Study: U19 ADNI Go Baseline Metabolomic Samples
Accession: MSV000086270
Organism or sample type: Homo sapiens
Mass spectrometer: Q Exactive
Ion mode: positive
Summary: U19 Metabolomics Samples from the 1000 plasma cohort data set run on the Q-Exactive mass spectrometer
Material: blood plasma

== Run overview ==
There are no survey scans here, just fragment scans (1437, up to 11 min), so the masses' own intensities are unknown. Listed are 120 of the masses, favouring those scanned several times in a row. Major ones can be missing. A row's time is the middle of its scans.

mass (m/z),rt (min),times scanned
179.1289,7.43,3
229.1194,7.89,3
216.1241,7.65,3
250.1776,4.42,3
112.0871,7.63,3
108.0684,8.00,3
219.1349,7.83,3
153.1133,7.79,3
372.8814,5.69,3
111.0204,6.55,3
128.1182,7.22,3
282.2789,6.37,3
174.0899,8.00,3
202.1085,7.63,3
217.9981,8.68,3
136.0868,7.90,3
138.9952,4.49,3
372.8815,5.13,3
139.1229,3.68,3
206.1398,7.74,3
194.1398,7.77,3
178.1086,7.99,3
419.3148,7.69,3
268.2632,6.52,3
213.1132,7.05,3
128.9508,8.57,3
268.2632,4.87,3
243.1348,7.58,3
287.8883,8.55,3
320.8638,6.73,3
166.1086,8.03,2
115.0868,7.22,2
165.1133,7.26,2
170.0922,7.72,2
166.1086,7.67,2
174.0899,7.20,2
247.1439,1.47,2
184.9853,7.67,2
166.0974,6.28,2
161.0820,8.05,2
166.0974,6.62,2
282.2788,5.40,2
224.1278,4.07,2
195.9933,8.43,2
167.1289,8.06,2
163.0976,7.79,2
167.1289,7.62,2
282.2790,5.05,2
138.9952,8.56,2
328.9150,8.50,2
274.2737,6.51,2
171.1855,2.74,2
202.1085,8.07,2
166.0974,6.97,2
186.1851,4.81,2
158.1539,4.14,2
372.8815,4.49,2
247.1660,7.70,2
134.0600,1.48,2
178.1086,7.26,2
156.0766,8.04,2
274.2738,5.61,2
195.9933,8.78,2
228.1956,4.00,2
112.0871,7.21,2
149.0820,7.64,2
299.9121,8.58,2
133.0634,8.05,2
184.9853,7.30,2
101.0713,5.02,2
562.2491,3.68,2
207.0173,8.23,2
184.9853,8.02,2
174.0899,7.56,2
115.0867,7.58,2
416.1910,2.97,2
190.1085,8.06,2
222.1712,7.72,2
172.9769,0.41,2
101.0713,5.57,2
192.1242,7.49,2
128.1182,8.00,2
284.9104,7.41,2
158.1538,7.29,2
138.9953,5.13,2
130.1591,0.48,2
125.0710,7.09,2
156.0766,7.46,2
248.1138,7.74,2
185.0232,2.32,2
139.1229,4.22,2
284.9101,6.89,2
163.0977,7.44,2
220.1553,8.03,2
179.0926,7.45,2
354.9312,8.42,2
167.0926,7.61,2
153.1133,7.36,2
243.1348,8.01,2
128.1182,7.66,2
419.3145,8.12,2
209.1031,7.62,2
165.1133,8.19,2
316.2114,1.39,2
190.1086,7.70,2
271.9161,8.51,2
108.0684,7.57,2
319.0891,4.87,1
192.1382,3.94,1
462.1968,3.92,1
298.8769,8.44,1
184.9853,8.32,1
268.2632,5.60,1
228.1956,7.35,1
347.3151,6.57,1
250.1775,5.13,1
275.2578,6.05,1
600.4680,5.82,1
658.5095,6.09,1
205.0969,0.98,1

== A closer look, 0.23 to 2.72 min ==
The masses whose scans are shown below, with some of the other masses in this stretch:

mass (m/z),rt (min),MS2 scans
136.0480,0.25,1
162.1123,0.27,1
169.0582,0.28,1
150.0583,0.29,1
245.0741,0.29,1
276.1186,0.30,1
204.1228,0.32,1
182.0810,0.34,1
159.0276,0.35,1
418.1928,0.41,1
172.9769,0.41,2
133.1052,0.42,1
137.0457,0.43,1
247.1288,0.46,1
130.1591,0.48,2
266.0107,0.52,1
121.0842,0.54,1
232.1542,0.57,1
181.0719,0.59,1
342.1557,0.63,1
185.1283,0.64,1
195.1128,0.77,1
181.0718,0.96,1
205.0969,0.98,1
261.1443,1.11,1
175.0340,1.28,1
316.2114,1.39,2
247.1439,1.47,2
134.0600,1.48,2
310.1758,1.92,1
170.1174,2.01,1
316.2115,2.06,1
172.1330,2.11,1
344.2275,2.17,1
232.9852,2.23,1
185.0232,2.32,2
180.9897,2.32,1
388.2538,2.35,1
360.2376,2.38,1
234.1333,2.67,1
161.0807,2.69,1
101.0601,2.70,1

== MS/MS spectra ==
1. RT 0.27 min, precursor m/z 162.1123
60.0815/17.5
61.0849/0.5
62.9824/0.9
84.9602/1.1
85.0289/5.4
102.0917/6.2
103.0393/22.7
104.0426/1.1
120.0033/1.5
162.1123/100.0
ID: Composition C7H16NO3+; not identified further.
Peak formulas, by exact mass: 162.1123 = C7H16NO3+ (precursor); 103.0393 = C4H7O3+ (C3H9N lost); 102.0917 = C5H12NO+ (C2H4O2 lost); 85.0289 = C4H5O2+; 60.0815 = C3H10N+

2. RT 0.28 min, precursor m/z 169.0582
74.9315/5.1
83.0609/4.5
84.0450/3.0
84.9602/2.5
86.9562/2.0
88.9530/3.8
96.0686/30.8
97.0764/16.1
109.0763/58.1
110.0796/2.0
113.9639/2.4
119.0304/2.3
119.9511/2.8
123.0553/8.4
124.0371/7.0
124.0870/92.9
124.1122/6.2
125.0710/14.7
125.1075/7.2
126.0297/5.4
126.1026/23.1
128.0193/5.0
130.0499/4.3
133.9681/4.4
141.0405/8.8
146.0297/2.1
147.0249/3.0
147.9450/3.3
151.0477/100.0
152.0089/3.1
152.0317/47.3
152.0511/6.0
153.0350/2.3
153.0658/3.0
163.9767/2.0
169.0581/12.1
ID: [M+Na]+ of C5H10N2O3: Glutamine, NC(=O)CCC(N)C(=O)O. Likely class: Carboxylic acids and derivatives.
Structure candidates for C5H10N2O3 [M+Na]+, most likely first: Glutamine, NC(=O)CCC(N)C(=O)O (0.93); not listed (0.07)
Peak formulas, by exact mass: 169.0581 = C5H10N2NaO3+ (precursor); 152.0317 = C5H7NNaO3+ (NH3 lost); 151.0477 = C5H8N2NaO2+ (H2O lost); 130.0499 = C5H8NO3+ (H2NNa lost); 124.0371 = C4H7NNaO2+ (CH3NO lost); 83.0609 = C4H7N2+ (CH3NaO3 lost)

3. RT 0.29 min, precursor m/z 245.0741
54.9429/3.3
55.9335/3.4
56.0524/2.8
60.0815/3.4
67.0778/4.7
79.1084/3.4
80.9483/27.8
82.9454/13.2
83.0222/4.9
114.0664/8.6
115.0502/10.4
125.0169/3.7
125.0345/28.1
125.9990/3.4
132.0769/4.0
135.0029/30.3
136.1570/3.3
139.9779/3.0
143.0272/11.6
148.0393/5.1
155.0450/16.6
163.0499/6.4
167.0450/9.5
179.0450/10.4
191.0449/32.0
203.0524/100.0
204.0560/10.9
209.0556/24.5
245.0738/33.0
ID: C7H14N2NaO6+; most likely C7H14N2O6 as [M+Na]+. No structure assigned. Another ion of the same compound would help confirm this.
Peak formulas, by exact mass: 245.0738 = C7H14N2NaO6+ (precursor); 203.0524 = C6H12NaO6+ (CH2N2 lost); 167.0450 = C7H7N2O3+; 155.0450 = C6H7N2O3+; 135.0029 = C2H3N2O5+; 125.0345 = C5H5N2O2+; 115.0502 = C4H7N2O2+

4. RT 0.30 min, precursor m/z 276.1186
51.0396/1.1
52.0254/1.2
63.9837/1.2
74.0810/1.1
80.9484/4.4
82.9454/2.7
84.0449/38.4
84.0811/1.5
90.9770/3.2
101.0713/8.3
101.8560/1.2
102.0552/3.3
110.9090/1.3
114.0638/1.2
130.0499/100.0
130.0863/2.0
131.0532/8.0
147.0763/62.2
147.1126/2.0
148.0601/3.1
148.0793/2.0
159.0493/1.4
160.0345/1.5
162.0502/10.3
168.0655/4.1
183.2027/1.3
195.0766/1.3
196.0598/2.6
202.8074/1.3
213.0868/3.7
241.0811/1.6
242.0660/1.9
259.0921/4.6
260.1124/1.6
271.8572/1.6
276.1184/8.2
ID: Composition C10H18N3O6+; not identified further. Likely class: Carboxylic acids and derivatives.
Peak formulas, by exact mass: 276.1184 = C10H18N3O6+ (precursor); 259.0921 = C10H15N2O6+ (NH3 lost); 168.0655 = C8H10NO3+; 162.0502 = C4H8N3O4+; 147.0763 = C5H11N2O3+; 130.0499 = C5H8NO3+; 101.0713 = C4H9N2O+; 84.0449 = C4H6NO+

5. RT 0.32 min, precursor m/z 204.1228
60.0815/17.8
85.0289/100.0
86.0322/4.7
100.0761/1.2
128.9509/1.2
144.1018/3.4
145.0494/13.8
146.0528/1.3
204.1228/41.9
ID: Composition C9H18NO4+; not identified further.
Peak formulas, by exact mass: 204.1228 = C9H18NO4+ (precursor); 145.0494 = C6H9O4+ (C3H9N lost); 85.0289 = C4H5O2+; 60.0815 = C3H10N+

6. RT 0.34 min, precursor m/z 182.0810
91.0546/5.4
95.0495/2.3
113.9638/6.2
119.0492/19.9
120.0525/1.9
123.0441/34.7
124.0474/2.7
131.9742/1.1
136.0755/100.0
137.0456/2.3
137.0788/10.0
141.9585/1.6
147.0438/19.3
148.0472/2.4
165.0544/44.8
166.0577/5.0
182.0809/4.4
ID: C9H11NO3, seen as [M+H]+. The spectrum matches Tyrosine, NC(Cc1ccc(O)cc1)C(=O)O (MSI level 2).
Peak formulas, by exact mass: 182.0809 = C9H12NO3+ (precursor); 165.0544 = C9H9O3+ (NH3 lost); 147.0438 = C9H7O2+ (H2O + NH3 lost); 136.0755 = C8H10NO+ (CH2O2 lost); 123.0441 = C7H7O2+ (C2H5NO lost); 119.0492 = C8H7O+ (CH5NO2 lost); 95.0495 = C6H7O+ (C3H5NO2 lost); 91.0546 = C7H7+ (C2H5NO3 lost)

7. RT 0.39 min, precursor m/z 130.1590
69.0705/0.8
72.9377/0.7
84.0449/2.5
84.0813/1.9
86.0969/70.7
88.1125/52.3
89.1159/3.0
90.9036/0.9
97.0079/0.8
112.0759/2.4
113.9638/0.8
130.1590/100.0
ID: Composition C8H20N+; not identified further.
Peak formulas, by exact mass: 130.1590 = C8H20N+ (precursor); 88.1125 = C5H14N+ (C3H6 lost); 86.0969 = C5H12N+ (C3H8 lost)

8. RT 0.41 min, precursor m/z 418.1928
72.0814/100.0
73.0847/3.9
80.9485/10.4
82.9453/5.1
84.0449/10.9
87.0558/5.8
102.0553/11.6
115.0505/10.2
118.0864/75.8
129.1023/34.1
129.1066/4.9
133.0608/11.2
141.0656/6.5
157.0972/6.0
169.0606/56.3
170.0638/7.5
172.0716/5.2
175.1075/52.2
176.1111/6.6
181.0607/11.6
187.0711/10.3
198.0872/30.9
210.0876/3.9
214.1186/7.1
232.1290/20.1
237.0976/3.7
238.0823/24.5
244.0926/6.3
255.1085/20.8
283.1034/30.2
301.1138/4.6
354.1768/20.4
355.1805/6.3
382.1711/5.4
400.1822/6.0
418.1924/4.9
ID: C16H28N5O8+; most likely C16H27N5O8 as [M+H]+. No structure assigned.
Structure candidates for C16H27N5O8 [M+H]+, most likely first: CC(C)C(NC(=O)CNC(=O)CNC(=O)CNC(=O)C(N)CCC(=O)O)C(=O)O (in silico) (0.21); not listed (0.79)
Peak formulas, by exact mass: 418.1924 = C16H28N5O8+ (precursor); 400.1822 = C16H26N5O7+ (H2O lost); 382.1711 = C16H24N5O6+ (2 H2O lost); 354.1768 = C15H24N5O5+ (CH2O2 + H2O lost); 301.1138 = C11H17N4O6+; 283.1034 = C11H15N4O5+; 255.1085 = C10H15N4O4+; 244.0926 = C9H14N3O5+; 238.0823 = C10H12N3O4+; 232.1290 = C9H18N3O4+; 214.1186 = C9H16N3O3+; 198.0872 = C8H12N3O3+; 187.0711 = C7H11N2O4+; 181.0607 = C8H9N2O3+; 175.1075 = C7H15N2O3+; 172.0716 = C6H10N3O3+; 169.0606 = C7H9N2O3+; 157.0972 = C7H13N2O2+; 141.0656 = C6H9N2O2+; 133.0608 = C4H9N2O3+; 129.1023 = C6H13N2O+; 118.0864 = C5H12NO2+; 115.0505 = C4H7N2O2+; 102.0553 = C4H8NO2+; 87.0558 = C3H7N2O+; 84.0449 = C4H6NO+; 72.0814 = C4H10N+

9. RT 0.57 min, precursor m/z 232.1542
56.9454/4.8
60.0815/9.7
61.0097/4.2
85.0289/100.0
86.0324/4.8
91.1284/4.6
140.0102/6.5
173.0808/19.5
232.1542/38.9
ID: acylcarnitine; CAR 4:0; C11H21NO4; [M+H]+. The spectrum gives chain length, not branching or attachment site.
Peak formulas, by exact mass: 232.1542 = C11H22NO4+ (precursor); 173.0808 = C8H13O4+ (C3H9N lost); 85.0289 = C4H5O2+; 60.0815 = C3H10N+

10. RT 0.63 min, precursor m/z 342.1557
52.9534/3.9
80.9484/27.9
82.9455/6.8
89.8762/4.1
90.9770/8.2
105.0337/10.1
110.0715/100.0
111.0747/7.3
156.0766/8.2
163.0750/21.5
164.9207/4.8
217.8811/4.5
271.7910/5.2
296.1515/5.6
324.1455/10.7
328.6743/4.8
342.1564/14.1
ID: Composition C17H20N5O3+; not identified further.
Peak formulas, by exact mass: 342.1564 = C17H20N5O3+ (precursor); 324.1455 = C17H18N5O2+ (H2O lost); 296.1515 = C16H18N5O+ (CH2O2 lost); 163.0750 = C10H11O2+; 156.0766 = C6H10N3O2+; 110.0715 = C5H8N3+; 105.0337 = C7H5O+

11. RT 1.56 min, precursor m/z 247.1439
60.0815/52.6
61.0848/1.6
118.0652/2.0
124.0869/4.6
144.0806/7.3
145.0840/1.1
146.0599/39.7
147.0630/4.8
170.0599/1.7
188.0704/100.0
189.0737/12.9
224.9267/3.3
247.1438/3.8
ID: Neutral formula C14H18N2O2 ([M+H]+); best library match Hypaphorine, SMILES C[N+](C)(C)C(Cc1c[nH]c2ccccc12)C(=O)[O-].
Peak formulas, by exact mass: 247.1438 = C14H19N2O2+ (precursor); 188.0704 = C11H10NO2+ (C3H9N lost); 170.0599 = C11H8NO+; 146.0599 = C9H8NO+; 144.0806 = C10H10N+; 118.0652 = C8H8N+ (*c1c[nH]c2ccccc12); 60.0815 = C3H10N+ protonated trimethylamine

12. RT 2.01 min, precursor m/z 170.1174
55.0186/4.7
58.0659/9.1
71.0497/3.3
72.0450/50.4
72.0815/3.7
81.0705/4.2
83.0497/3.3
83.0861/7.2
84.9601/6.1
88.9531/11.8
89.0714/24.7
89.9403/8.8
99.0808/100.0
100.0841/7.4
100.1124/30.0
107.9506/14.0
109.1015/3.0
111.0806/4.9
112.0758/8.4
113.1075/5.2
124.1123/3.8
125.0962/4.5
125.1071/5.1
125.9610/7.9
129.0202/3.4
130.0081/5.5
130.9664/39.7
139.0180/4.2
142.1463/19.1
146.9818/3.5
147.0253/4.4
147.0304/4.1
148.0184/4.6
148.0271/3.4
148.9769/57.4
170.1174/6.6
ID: C9H16NO2+; most likely C9H15NO2 as [M+H]+. No structure assigned.
Structure candidates for C9H15NO2 [M+H]+, most likely first: Diacetone acrylamide, C=CC(=O)NC(C)(C)CC(C)=O (0.24); N-prop-2-enoylhexanamide, C=CC(=O)NC(=O)CCCCC (0.05); not listed (0.71)
Peak formulas, by exact mass: 170.1174 = C9H16NO2+ (precursor); 125.0962 = C8H13O+ (CH3NO lost); 112.0758 = C6H10NO+ (C3H6O lost); 111.0806 = C7H11O+ (C2H5NO lost); 100.1124 = C6H14N+ (C3H2O2 lost); 99.0808 = C6H11O+ (C3H5NO lost); 83.0861 = C6H11+ (C3H5NO2 lost); 81.0705 = C6H9+ (C3H7NO2 lost); 72.0450 = C3H6NO+ (C6H10O lost); 58.0659 = C3H8N+; 55.0186 = C3H3O+

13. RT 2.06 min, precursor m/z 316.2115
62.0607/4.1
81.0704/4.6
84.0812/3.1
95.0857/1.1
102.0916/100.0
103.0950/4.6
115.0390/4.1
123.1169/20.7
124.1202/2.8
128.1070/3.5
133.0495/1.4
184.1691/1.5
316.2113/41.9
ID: C16H30NO5+; most likely C16H29NO5 as [M+H]+. No structure assigned. Likely class: Fatty Acyls.
Structure candidates for C16H29NO5 [M+H]+, most likely first: COC(=O)CCC(=O)OCCN1C(C)(C)CC(O)CC1(C)C (0.11); CC1(C)CC(OC(=O)CCCC(=O)O)CC(C)(C)N1CCO (in silico) (0.03); COC(=O)CCC(=O)OC1CC(C)(C)N(CCO)C(C)(C)C1 (in silico) (0.03); not listed (0.83)
Peak formulas, by exact mass: 316.2113 = C16H30NO5+ (precursor); 123.1169 = C9H15+; 115.0390 = C5H7O3+; 102.0916 = C5H12NO+; 81.0704 = C6H9+; 62.0607 = C2H8NO+

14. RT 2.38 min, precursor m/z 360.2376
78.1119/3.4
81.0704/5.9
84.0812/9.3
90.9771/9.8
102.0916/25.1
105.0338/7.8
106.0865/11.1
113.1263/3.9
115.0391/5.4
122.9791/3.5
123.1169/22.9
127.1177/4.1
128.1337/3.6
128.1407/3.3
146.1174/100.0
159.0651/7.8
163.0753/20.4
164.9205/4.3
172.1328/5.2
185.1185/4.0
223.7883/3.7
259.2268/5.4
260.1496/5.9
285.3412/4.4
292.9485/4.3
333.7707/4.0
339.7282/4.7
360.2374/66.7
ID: C18H34NO6+; most likely C18H33NO6 as [M+H]+. No structure assigned.
Structure candidates for C18H33NO6 [M+H]+, most likely first: COC(=O)CCC(=O)OC1CC(C)(C)N(OCC(C)(C)O)C(C)(C)C1 (0.04); CC(C)(O)CON1C(C)(C)CC(OC(=O)CCCC(=O)O)CC1(C)C (0.03); CC1(C)CC(O)CC(C)(C)N1CCOCCOC(=O)CCCC(=O)O (in silico) (0.03); not listed (0.90)
Peak formulas, by exact mass: 360.2374 = C18H34NO6+ (precursor); 260.1496 = C12H22NO5+; 259.2268 = C15H31O3+; 172.1328 = C9H18NO2+; 163.0753 = C10H11O2+; 159.0651 = C7H11O4+; 146.1174 = C7H16NO2+; 123.1169 = C9H15+; 115.0391 = C5H7O3+; 106.0865 = C4H12NO2+; 105.0338 = C7H5O+; 102.0916 = C5H12NO+; 84.0812 = C5H10N+; 81.0704 = C6H9+

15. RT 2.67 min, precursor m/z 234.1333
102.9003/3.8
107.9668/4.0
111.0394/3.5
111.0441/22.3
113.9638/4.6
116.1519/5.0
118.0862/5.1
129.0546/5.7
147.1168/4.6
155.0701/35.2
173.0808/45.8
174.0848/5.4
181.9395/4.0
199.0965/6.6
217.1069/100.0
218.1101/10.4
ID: Composition C10H20NO5+; not identified further.
Peak formulas, by exact mass: 217.1069 = C10H17O5+ (NH3 lost); 199.0965 = C10H15O4+ (H2O + NH3 lost); 173.0808 = C8H13O4+ (C2H7NO lost); 155.0701 = C8H11O3+; 129.0546 = C6H9O3+; 111.0441 = C6H7O2+

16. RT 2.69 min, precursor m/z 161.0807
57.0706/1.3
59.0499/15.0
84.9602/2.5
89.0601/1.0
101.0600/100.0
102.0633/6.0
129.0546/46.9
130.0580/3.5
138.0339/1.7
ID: C7H13O4+; most likely C7H12O4 as [M+H]+. No structure assigned.
Structure candidates for C7H12O4 [M+H]+, most likely first: Dimethyl glutarate, COC(=O)CCCC(=O)OC (0.37); Methyl hexanedioate, COC(=O)CCCCC(=O)O (0.04); dimethyl 2-methylbutanedioate, COC(=O)CC(C)C(=O)OC (0.03); not listed (0.56)
Peak formulas, by exact mass: 129.0546 = C6H9O3+ (CH4O lost); 101.0600 = C5H9O2+ (C2H4O2 lost); 59.0499 = C3H7O+

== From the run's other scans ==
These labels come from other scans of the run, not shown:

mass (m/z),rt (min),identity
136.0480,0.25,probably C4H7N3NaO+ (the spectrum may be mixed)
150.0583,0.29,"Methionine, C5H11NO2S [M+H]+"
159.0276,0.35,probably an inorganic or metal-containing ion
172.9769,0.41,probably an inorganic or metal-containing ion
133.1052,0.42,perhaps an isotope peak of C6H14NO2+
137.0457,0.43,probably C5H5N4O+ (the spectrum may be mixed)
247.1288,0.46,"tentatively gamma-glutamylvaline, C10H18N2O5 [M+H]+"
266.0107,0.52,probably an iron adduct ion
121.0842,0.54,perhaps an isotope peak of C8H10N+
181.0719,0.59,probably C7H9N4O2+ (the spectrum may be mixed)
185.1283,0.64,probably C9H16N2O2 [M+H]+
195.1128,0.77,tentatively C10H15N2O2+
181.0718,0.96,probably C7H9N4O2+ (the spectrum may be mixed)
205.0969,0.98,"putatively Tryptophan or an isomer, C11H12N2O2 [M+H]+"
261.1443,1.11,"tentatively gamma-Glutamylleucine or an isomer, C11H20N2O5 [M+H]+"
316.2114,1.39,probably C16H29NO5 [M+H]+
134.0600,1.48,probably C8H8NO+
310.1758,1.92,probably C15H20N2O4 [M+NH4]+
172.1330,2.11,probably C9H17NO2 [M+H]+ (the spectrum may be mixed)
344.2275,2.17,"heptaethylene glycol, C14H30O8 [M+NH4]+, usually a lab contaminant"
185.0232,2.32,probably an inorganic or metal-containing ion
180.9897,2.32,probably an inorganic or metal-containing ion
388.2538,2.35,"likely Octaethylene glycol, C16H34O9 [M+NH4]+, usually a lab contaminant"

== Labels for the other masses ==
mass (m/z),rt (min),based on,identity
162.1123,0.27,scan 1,C7H16NO3+
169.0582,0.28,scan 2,"Glutamine, C5H10N2O3 [M+Na]+"
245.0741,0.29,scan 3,probably C7H14N2O6 [M+Na]+
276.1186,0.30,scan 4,C10H18N3O6+
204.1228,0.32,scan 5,C9H18NO4+
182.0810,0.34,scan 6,"putatively Tyrosine, C9H11NO3 [M+H]+"
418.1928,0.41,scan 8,probably C16H27N5O8 [M+H]+
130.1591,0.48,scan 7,C8H20N+
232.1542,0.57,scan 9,"CAR 4:0, C11H21NO4 [M+H]+"
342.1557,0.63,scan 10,C17H20N5O3+
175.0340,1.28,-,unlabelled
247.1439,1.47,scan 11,"putatively Hypaphorine, C14H18N2O2 [M+H]+"
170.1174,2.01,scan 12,probably C9H15NO2 [M+H]+
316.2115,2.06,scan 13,probably C16H29NO5 [M+H]+
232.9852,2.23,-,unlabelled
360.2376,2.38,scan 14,probably C18H33NO6 [M+H]+
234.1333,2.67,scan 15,C10H20NO5+
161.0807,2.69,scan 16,probably C7H12O4 [M+H]+
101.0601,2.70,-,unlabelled